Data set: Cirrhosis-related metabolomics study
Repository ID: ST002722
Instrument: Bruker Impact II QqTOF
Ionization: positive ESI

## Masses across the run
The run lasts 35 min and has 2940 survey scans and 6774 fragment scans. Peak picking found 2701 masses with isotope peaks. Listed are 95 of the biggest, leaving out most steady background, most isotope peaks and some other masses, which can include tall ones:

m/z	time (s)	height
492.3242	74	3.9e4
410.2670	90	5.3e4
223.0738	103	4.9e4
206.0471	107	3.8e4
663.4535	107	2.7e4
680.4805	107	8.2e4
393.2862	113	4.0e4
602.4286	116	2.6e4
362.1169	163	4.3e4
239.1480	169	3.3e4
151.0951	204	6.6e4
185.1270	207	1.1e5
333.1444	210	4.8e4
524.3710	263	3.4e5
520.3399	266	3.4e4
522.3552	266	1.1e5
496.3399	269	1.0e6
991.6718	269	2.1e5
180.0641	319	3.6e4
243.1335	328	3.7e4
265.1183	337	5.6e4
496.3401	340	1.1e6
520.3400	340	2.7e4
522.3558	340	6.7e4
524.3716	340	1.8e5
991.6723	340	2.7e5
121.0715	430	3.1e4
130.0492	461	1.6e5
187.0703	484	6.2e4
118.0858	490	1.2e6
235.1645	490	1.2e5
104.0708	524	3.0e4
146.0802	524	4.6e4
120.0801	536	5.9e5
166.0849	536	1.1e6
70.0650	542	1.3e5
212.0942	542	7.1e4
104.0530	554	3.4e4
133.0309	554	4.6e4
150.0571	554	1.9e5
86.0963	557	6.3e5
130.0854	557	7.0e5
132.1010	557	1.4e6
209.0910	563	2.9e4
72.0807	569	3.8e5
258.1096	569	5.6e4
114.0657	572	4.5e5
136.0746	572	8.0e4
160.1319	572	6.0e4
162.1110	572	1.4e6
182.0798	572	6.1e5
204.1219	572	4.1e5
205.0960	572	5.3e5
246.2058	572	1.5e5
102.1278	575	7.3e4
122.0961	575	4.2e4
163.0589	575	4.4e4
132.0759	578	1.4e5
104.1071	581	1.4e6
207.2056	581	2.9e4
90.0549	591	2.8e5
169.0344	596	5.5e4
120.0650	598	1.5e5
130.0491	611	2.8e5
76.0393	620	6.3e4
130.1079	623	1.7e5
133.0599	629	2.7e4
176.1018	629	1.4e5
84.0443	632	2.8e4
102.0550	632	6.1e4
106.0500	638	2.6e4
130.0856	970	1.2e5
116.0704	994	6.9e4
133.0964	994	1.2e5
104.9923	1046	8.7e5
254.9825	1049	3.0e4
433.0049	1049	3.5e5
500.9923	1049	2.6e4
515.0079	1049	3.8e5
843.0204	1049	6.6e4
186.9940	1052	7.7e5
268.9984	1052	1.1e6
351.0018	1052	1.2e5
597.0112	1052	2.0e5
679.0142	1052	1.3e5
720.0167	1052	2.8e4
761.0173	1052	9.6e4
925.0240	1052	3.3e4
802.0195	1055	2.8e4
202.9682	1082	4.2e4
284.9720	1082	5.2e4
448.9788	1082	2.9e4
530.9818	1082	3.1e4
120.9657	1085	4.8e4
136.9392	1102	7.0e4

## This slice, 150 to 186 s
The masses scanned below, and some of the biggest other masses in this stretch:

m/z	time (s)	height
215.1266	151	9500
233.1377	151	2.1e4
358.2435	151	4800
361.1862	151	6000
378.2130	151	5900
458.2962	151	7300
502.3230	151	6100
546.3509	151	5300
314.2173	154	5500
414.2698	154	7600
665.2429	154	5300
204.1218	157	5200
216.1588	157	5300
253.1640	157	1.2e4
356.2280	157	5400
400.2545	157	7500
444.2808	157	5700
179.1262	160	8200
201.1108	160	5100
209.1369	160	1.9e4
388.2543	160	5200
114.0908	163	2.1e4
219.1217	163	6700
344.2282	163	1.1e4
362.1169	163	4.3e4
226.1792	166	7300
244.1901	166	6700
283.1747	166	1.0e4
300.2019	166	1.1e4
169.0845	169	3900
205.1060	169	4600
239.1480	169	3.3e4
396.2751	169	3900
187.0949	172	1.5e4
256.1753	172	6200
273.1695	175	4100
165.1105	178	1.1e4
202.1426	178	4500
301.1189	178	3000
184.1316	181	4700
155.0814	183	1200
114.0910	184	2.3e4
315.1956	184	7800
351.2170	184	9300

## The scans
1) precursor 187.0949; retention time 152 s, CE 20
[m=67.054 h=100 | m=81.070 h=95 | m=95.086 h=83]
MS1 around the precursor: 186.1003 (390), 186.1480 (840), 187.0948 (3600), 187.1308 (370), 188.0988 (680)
Ion formula C9H15O4+; adduct and structure open. Confidence 0.93.
Ranked candidates for C9H14O4 [M+H]+:
  Gabapentin Related Compound E, O=C(O)CC1(C(=O)O)CCCCC1, p=7%
  1,1-Cyclopentanediacetic acid, O=C(O)CC1(CC(=O)O)CCCC1, p=6%
  other, p=87%
Peaks:
  m/z 95.086 C7H11+ loss of C2H4O4
  m/z 81.070 C6H9+ loss of C3H6O4
  m/z 67.054 C5H7+ loss of C4H8O4

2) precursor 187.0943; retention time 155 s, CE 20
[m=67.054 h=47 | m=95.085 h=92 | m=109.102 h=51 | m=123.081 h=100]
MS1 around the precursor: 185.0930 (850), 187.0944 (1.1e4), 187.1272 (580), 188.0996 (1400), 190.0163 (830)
Likely formula C9H14O4 ([M+H]+, ion C9H15O4+). This scan alone may not settle the call. Confidence 0.87.
Peaks:
  m/z 123.081 C8H11O+ loss of CH2O2 + H2O
  m/z 109.102 C8H13+ loss of CH2O4
  m/z 95.085 C7H11+ loss of C2H4O4
  m/z 67.054 C5H7+ loss of C4H8O4

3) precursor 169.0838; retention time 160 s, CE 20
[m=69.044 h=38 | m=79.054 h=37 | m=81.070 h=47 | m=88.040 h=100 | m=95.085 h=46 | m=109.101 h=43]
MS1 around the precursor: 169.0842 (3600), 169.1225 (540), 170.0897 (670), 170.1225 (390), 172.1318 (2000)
Ion formula C9H13O3+; adduct and structure open. This scan alone may not settle the call. Confidence 0.97.
Ranked candidates for C9H12O3 [M+H]+:
  methylhexahydrophthalic anhydride, CC12CCCCC1C(=O)OC2=O, p=10%
  5-methyl-3a,4,5,6,7,7a-hexahydro-2-benzofuran-1,3-dione, CC1CCC2C(=O)OC(=O)C2C1, p=4%
  other, p=86%
Peaks:
  m/z 95.085 C7H11+ loss of C2H2O3
  m/z 81.070 C6H9+ loss of C3H4O3
  m/z 79.054 C6H7+ loss of C3H6O3

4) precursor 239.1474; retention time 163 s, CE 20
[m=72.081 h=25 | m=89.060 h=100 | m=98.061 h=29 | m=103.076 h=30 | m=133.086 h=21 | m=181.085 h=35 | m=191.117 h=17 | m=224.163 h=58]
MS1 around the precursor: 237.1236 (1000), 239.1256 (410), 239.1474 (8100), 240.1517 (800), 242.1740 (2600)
Ion formula probably C10H23O6+. This scan alone may not settle the call. Some main peaks are unassigned, so the spectrum may be mixed.

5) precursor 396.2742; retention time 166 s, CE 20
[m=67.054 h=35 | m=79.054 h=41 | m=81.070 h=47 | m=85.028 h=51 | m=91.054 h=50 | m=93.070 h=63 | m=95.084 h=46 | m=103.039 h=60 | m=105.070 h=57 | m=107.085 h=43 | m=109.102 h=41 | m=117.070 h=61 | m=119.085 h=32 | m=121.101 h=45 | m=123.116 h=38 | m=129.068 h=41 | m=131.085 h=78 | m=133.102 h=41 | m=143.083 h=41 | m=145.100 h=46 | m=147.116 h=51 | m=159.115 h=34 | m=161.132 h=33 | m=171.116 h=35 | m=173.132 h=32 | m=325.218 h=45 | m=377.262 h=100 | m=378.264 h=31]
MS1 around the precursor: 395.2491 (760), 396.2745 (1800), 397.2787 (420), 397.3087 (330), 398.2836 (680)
Ion formula C22H38NO5+; adduct and structure open. Confidence 0.97.
Peaks:
  m/z 325.218 C22H29O2+
  m/z 173.132 C13H17+
  m/z 171.116 C13H15+
  m/z 161.132 C12H17+
  m/z 159.115 C12H15+
  m/z 147.116 C11H15+
  m/z 145.100 C11H13+
  m/z 133.102 C10H13+
  m/z 131.085 C10H11+
  m/z 129.068 C10H9+
  m/z 123.116 C9H15+
  m/z 121.101 C9H13+
  m/z 119.085 C9H11+
  m/z 117.070 C9H9+
  m/z 109.102 C8H13+
  m/z 107.085 C8H11+
  m/z 105.070 C8H9+
  m/z 103.039 C4H7O3+
  m/z 95.084 C7H11+
  m/z 93.070 C7H9+
  m/z 91.054 C7H7+
  m/z 85.028 C4H5O2+
  m/z 81.070 C6H9+
  m/z 79.054 C6H7+
  m/z 67.054 C5H7+

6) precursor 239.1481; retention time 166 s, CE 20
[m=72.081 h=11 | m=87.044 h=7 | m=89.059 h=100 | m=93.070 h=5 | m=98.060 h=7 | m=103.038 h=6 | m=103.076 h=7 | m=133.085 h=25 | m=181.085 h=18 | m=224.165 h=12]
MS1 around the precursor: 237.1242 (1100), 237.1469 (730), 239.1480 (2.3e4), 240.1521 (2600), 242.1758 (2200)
Likely pentaethylene glycol, OCCOCCOCCOCCOCCO or a close isomer (C10H22O6, [M+H]+). Confidence 0.71.
Ranked candidates for C10H22O6 [M+H]+:
  pentaethylene glycol, OCCOCCOCCOCCOCCO, p=50%
  other, p=50%
Peaks:
  m/z 133.085 C6H13O3+ loss of C4H10O3
  m/z 103.076 C5H11O2+ loss of C5H12O4
  m/z 103.038 C4H7O3+
  m/z 93.070 C7H9+
  m/z 89.059 C4H9O2+ loss of C6H14O4
  m/z 87.044 C4H7O2+

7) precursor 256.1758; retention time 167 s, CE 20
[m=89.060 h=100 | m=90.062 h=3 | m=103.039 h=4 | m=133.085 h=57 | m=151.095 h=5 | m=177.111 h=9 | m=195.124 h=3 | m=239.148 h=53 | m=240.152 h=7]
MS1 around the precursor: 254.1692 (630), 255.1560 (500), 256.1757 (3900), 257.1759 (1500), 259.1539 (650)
Comes out with scan 6, and together they fit one molecule, C10H22O6, as [M+H]+ there and [M+NH4]+ here. [M+NH4]+ of C10H22O6: pentaethylene glycol, OCCOCCOCCOCCOCCO. Confidence 0.91. Class: Organooxygen compounds.
Ranked candidates for C10H22O6 [M+NH4]+:
  pentaethylene glycol, OCCOCCOCCOCCOCCO, p=91%
  other, p=9%
Peaks:
  m/z 239.148 C10H23O6+ loss of NH3
  m/z 177.111 C8H17O4+ (*CCOCCOCCOCCO)
  m/z 151.095 C6H15O4+ (*OCCOCCOCCO)
  m/z 133.085 C6H13O3+ (*CCOCCOCCO)
  m/z 103.039 C4H7O3+
  m/z 89.060 C4H9O2+ (*CCOCCO)

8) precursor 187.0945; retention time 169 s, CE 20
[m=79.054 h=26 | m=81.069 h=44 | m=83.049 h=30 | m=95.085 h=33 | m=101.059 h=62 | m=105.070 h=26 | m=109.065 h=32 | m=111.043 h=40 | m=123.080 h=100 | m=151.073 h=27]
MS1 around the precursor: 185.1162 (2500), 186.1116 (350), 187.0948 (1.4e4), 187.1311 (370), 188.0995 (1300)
Likely formula C9H14O4 ([M+H]+, ion C9H15O4+). Confidence 0.84.
Peaks:
  m/z 151.073 C9H11O2+ loss of 2 H2O
  m/z 123.080 C8H11O+ loss of CH2O2 + H2O
  m/z 111.043 C6H7O2+ loss of C3H8O2
  m/z 109.065 C7H9O+ loss of C2H6O3
  m/z 105.070 C8H9+
  m/z 101.059 C5H9O2+ loss of C4H6O2
  m/z 95.085 C7H11+ loss of C2H4O4
  m/z 83.049 C5H7O+ loss of C4H8O3
  m/z 81.069 C6H9+ loss of C3H6O4
  m/z 79.054 C6H7+ loss of C3H8O4

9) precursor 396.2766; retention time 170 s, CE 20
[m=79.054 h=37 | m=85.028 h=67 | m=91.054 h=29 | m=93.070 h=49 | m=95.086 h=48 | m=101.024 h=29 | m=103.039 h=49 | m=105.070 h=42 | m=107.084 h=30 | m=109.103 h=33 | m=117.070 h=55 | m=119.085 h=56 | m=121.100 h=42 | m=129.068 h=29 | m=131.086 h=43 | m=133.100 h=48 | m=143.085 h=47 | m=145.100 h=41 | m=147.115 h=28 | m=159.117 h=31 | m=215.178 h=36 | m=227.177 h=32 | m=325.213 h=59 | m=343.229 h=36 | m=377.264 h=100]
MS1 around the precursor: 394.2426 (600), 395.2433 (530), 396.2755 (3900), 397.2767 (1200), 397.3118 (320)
Likely formula C22H34O5 ([M+NH4]+, ion C22H38NO5+). This scan alone may not settle the call. Confidence 0.74.
Peaks:
  m/z 343.229 C22H31O3+ loss of 2 H2O + NH3
  m/z 325.213 C22H29O2+
  m/z 215.178 C16H23+ loss of C6H15NO5
  m/z 159.117 C12H15+
  m/z 147.115 C11H15+
  m/z 145.100 C11H13+
  m/z 143.085 C11H11+
  m/z 133.100 C10H13+
  m/z 131.086 C10H11+
  m/z 129.068 C10H9+
  m/z 121.100 C9H13+
  m/z 119.085 C9H11+
  m/z 117.070 C9H9+
  m/z 109.103 C8H13+
  m/z 107.084 C8H11+
  m/z 105.070 C8H9+
  m/z 103.039 C4H7O3+
  m/z 101.024 C4H5O3+
  m/z 95.086 C7H11+
  m/z 93.070 C7H9+
  m/z 91.054 C7H7+
  m/z 85.028 C4H5O2+
  m/z 79.054 C6H7+

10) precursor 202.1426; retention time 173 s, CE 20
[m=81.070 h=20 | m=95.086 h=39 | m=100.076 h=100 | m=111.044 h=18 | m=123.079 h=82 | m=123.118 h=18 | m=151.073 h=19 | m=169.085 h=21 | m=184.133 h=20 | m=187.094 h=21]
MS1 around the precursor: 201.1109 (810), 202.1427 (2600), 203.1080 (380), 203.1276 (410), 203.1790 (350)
Ion formula probably C10H20NO3+. Confidence 0.64.
Peaks:
  m/z 184.133 C10H18NO2+ loss of H2O
  m/z 123.118 C9H15+ loss of CH5NO3
  m/z 123.079 C8H11O+
  m/z 111.044 C6H7O2+
  m/z 100.076 C5H10NO+ loss of C5H10O2
  m/z 95.086 C7H11+ loss of C3H9NO3
  m/z 81.070 C6H9+ loss of C4H11NO3

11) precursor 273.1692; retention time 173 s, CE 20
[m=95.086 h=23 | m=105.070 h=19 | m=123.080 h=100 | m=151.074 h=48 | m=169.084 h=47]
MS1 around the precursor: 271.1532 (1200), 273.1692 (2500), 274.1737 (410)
Ion formula probably C14H25O5+. This scan alone may not settle the call. Confidence 0.72.
Peaks:
  m/z 169.084 C9H13O3+ loss of C5H12O2
  m/z 123.080 C8H11O+ loss of C6H14O4
  m/z 105.070 C8H9+
  m/z 95.086 C7H11+ loss of C7H14O5

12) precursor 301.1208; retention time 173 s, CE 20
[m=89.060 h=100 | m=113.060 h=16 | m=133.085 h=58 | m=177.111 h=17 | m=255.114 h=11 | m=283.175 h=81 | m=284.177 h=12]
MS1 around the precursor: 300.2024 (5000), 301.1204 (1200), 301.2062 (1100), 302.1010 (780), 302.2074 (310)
Ion formula probably C16H17N2O4+. This scan alone may not settle the call.

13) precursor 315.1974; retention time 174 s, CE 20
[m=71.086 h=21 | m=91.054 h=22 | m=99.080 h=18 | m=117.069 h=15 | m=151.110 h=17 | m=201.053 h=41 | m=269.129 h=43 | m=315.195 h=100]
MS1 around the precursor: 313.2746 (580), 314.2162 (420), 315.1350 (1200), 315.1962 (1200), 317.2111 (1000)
Ion formula C20H27O3+; adduct and structure open. Possibly formed in the source. Confidence 0.97. The spectrum may be mixed.
Peaks:
  m/z 315.195 C20H27O3+ (precursor)
  m/z 201.053 C12H9O3+ loss of C8H18
  m/z 151.110 C10H15O+ loss of C10H12O2
  m/z 117.069 C9H9+ loss of C11H18O3
  m/z 99.080 C6H11O+
  m/z 91.054 C7H7+
  m/z 71.086 C5H11+

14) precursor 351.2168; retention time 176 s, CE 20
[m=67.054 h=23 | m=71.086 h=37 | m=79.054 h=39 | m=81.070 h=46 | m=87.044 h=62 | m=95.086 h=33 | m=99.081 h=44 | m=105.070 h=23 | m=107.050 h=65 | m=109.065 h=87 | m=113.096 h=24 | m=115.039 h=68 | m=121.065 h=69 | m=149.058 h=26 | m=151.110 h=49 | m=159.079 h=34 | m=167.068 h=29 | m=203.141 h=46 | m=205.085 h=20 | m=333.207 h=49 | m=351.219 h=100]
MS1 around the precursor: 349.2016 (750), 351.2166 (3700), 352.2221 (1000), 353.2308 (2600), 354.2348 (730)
Likely formula C20H30O5 ([M+H]+, ion C20H31O5+). Confidence 0.79.
Peaks:
  m/z 351.219 C20H31O5+ (precursor)
  m/z 333.207 C20H29O4+ loss of H2O
  m/z 205.085 C12H13O3+ loss of C8H18O2
  m/z 203.141 C14H19O+ loss of C6H12O4
  m/z 167.068 C9H11O3+ loss of C11H20O2
  m/z 159.079 C11H11O+ loss of C9H20O4
  m/z 151.110 C10H15O+
  m/z 149.058 C9H9O2+
  m/z 121.065 C8H9O+
  m/z 115.039 C5H7O3+
  m/z 113.096 C7H13O+
  m/z 109.065 C7H9O+
  m/z 107.050 C7H7O+
  m/z 105.070 C8H9+
  m/z 99.081 C6H11O+
  m/z 95.086 C7H11+
  m/z 87.044 C4H7O2+
  m/z 81.070 C6H9+
  m/z 79.054 C6H7+
  m/z 71.086 C5H11+
  m/z 67.054 C5H7+

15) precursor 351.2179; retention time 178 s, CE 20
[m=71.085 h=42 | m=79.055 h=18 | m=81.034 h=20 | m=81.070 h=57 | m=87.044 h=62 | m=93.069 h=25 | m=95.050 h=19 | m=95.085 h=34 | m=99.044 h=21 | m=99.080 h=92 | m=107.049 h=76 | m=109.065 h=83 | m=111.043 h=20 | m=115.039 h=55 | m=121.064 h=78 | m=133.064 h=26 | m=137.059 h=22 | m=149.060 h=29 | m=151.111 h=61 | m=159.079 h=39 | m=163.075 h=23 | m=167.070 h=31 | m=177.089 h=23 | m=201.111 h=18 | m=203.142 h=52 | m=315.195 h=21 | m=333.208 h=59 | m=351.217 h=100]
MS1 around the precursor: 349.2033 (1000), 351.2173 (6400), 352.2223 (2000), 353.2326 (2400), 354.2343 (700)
Likely formula C20H30O5 ([M+H]+, ion C20H31O5+). Confidence 0.79.
Peaks:
  m/z 351.217 C20H31O5+ (precursor)
  m/z 333.208 C20H29O4+ loss of H2O
  m/z 315.195 C20H27O3+ loss of 2 H2O
  m/z 203.142 C14H19O+ loss of C6H12O4
  m/z 201.111 C10H17O4+ loss of C10H14O
  m/z 177.089 C11H13O2+ loss of C9H18O3
  m/z 167.070 C9H11O3+ loss of C11H20O2
  m/z 163.075 C10H11O2+ loss of C10H20O3
  m/z 159.079 C11H11O+ loss of C9H20O4
  m/z 151.111 C10H15O+
  m/z 149.060 C9H9O2+
  m/z 137.059 C8H9O2+
  m/z 133.064 C9H9O+
  m/z 121.064 C8H9O+
  m/z 115.039 C5H7O3+
  m/z 111.043 C6H7O2+
  m/z 109.065 C7H9O+
  m/z 107.049 C7H7O+
  m/z 99.080 C6H11O+
  m/z 99.044 C5H7O2+
  m/z 95.085 C7H11+
  m/z 95.050 C6H7O+
  m/z 93.069 C7H9+
  m/z 87.044 C4H7O2+
  m/z 81.070 C6H9+
  m/z 81.034 C5H5O+
  m/z 79.055 C6H7+
  m/z 71.085 C5H11+

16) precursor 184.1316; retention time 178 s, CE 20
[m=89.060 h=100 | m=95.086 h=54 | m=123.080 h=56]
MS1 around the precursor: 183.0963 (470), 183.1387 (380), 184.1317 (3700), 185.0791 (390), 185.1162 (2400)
Appears at about the same time as scan 10, whose fragments include this mass, so it may be a piece formed before the scan. From this scan alone: Ion formula probably C10H18NO2+. Confidence 0.60.
Peaks:
  m/z 123.080 C8H11O+ loss of C2H7NO
  m/z 95.086 C7H11+ loss of C3H7NO2

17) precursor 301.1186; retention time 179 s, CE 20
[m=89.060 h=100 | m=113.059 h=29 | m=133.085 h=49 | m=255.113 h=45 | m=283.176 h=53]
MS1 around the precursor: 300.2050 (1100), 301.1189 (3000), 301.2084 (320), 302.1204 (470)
Ion formula C16H17N2O4+; adduct and structure open. This scan alone may not settle the call. Confidence 0.97.
Peaks:
  m/z 255.113 C15H15N2O2+ loss of CH2O2
  m/z 113.059 C6H9O2+ loss of C10H8N2O2

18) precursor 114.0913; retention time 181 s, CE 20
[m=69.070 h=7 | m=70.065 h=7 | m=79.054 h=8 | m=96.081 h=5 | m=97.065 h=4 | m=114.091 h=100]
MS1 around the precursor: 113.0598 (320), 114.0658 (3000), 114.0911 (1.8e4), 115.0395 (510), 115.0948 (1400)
Likely formula C6H11NO ([M+H]+, ion C6H12NO+). Confidence 0.77.
Ranked candidates for C6H11NO [M+H]+:
  Caprolactam, OC1=NCCCCC1, p=32%
  other, p=68%
Peaks:
  m/z 114.091 C6H12NO+ (precursor)
  m/z 97.065 C6H9O+ loss of NH3
  m/z 96.081 C6H10N+ loss of H2O
  m/z 79.054 C6H7+ loss of H2O + NH3
  m/z 70.065 C4H8N+ loss of C2H4O
  m/z 69.070 C5H9+ loss of CH3NO

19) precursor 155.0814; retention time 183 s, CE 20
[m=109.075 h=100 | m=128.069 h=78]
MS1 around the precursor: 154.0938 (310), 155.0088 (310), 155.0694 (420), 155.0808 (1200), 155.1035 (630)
Tentatively 1-(cyanomethyl)pyrrolidine-2-carboxylic acid, N#CCN1CCCC1C(=O)O (C7H10N2O2, [M+H]+). Confidence 0.67. Class: Carboxylic acids and derivatives. This scan alone may not settle the call. The spectrum may be mixed.
Ranked candidates for C7H10N2O2 [M+H]+:
  1-(cyanomethyl)pyrrolidine-2-carboxylic acid, N#CCN1CCCC1C(=O)O, p=67%
  other, p=33%
Peaks:
  m/z 128.069 C6H10NO2+ loss of HCN
  m/z 109.075 C6H9N2+ loss of CH2O2

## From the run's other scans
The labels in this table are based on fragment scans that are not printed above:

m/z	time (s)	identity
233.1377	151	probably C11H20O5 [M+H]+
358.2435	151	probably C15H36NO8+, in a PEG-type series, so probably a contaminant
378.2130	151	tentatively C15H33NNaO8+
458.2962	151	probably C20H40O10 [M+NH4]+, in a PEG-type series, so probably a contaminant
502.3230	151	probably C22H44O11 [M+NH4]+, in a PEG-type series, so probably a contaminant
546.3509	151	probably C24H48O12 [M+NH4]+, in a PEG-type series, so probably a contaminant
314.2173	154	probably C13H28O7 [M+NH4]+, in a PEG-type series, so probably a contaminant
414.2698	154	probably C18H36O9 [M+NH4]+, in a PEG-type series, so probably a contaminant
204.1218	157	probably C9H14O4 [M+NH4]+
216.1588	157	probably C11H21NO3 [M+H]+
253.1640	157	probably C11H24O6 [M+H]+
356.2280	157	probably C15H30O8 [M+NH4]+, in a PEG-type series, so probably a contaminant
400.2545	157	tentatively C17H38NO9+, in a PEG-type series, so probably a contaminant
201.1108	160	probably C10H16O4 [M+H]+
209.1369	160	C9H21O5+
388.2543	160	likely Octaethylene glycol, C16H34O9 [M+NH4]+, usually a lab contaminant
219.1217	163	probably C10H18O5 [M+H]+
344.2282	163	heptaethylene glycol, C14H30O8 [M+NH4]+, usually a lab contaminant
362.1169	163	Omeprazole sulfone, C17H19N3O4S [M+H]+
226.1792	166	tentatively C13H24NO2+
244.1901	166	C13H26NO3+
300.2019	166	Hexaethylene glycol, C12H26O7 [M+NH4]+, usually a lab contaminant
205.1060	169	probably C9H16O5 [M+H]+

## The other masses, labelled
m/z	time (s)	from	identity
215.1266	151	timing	probably [M+H-H2O]+ of the molecule that gives 233.1377 (C11H20O5)
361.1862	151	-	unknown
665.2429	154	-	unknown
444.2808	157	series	likely an ethoxylated polymer, in a series 44.026 Da apart in neutral mass
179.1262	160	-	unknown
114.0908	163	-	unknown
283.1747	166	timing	probably [M+H]+ of the molecule that gives 300.2019 (Hexaethylene glycol), usually a lab contaminant
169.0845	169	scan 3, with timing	probably [M+H-2H2O]+ of the molecule that gives 205.1060 (C9H16O5)
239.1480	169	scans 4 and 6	likely pentaethylene glycol or an isomer, C10H22O6 [M+H]+, usually a lab contaminant
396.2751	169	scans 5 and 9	probably C22H34O5 [M+NH4]+
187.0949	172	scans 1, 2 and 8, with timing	probably [M+H-H2O]+ of the molecule that gives 205.1060 (C9H16O5)
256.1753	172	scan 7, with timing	probably [M+NH4]+ of the molecule that gives 239.1480 (likely pentaethylene glycol or an isomer), usually a lab contaminant
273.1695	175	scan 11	tentatively C14H25O5+
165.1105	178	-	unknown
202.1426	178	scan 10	tentatively C10H20NO3+
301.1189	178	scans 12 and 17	tentatively C16H17N2O4+
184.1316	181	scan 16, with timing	C10H18NO2+, probably an in-source fragment of the molecule that gives 202.1426 (tentatively C10H20NO3+)
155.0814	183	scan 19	tentatively 1-(cyanomethyl)pyrrolidine-2-carboxylic acid, C7H10N2O2 [M+H]+ (the spectrum may be mixed)
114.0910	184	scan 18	probably C6H11NO [M+H]+
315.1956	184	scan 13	probably C20H27O3+ (the spectrum may be mixed)
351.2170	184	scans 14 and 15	probably C20H30O5 [M+H]+

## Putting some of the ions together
- At 151 s, 2 masses probably come from one molecule, C11H20O5: 233.1377 [M+H]+ and 215.1266 [M+H-H2O]+.
- At 166 s, 2 masses probably come from one molecule, Hexaethylene glycol (C12H26O7), usually a lab contaminant: 300.2019 [M+NH4]+ and 283.1747 [M+H]+.
- At 169 s, 2 masses probably come from one molecule, likely pentaethylene glycol or an isomer (C10H22O6), usually a lab contaminant: 239.1480 [M+H]+ and 256.1753 [M+NH4]+.
- At 169 s, 3 masses probably come from one molecule, C9H16O5: 205.1060 [M+H]+, 187.0949 [M+H-H2O]+ and 169.0845 [M+H-2H2O]+.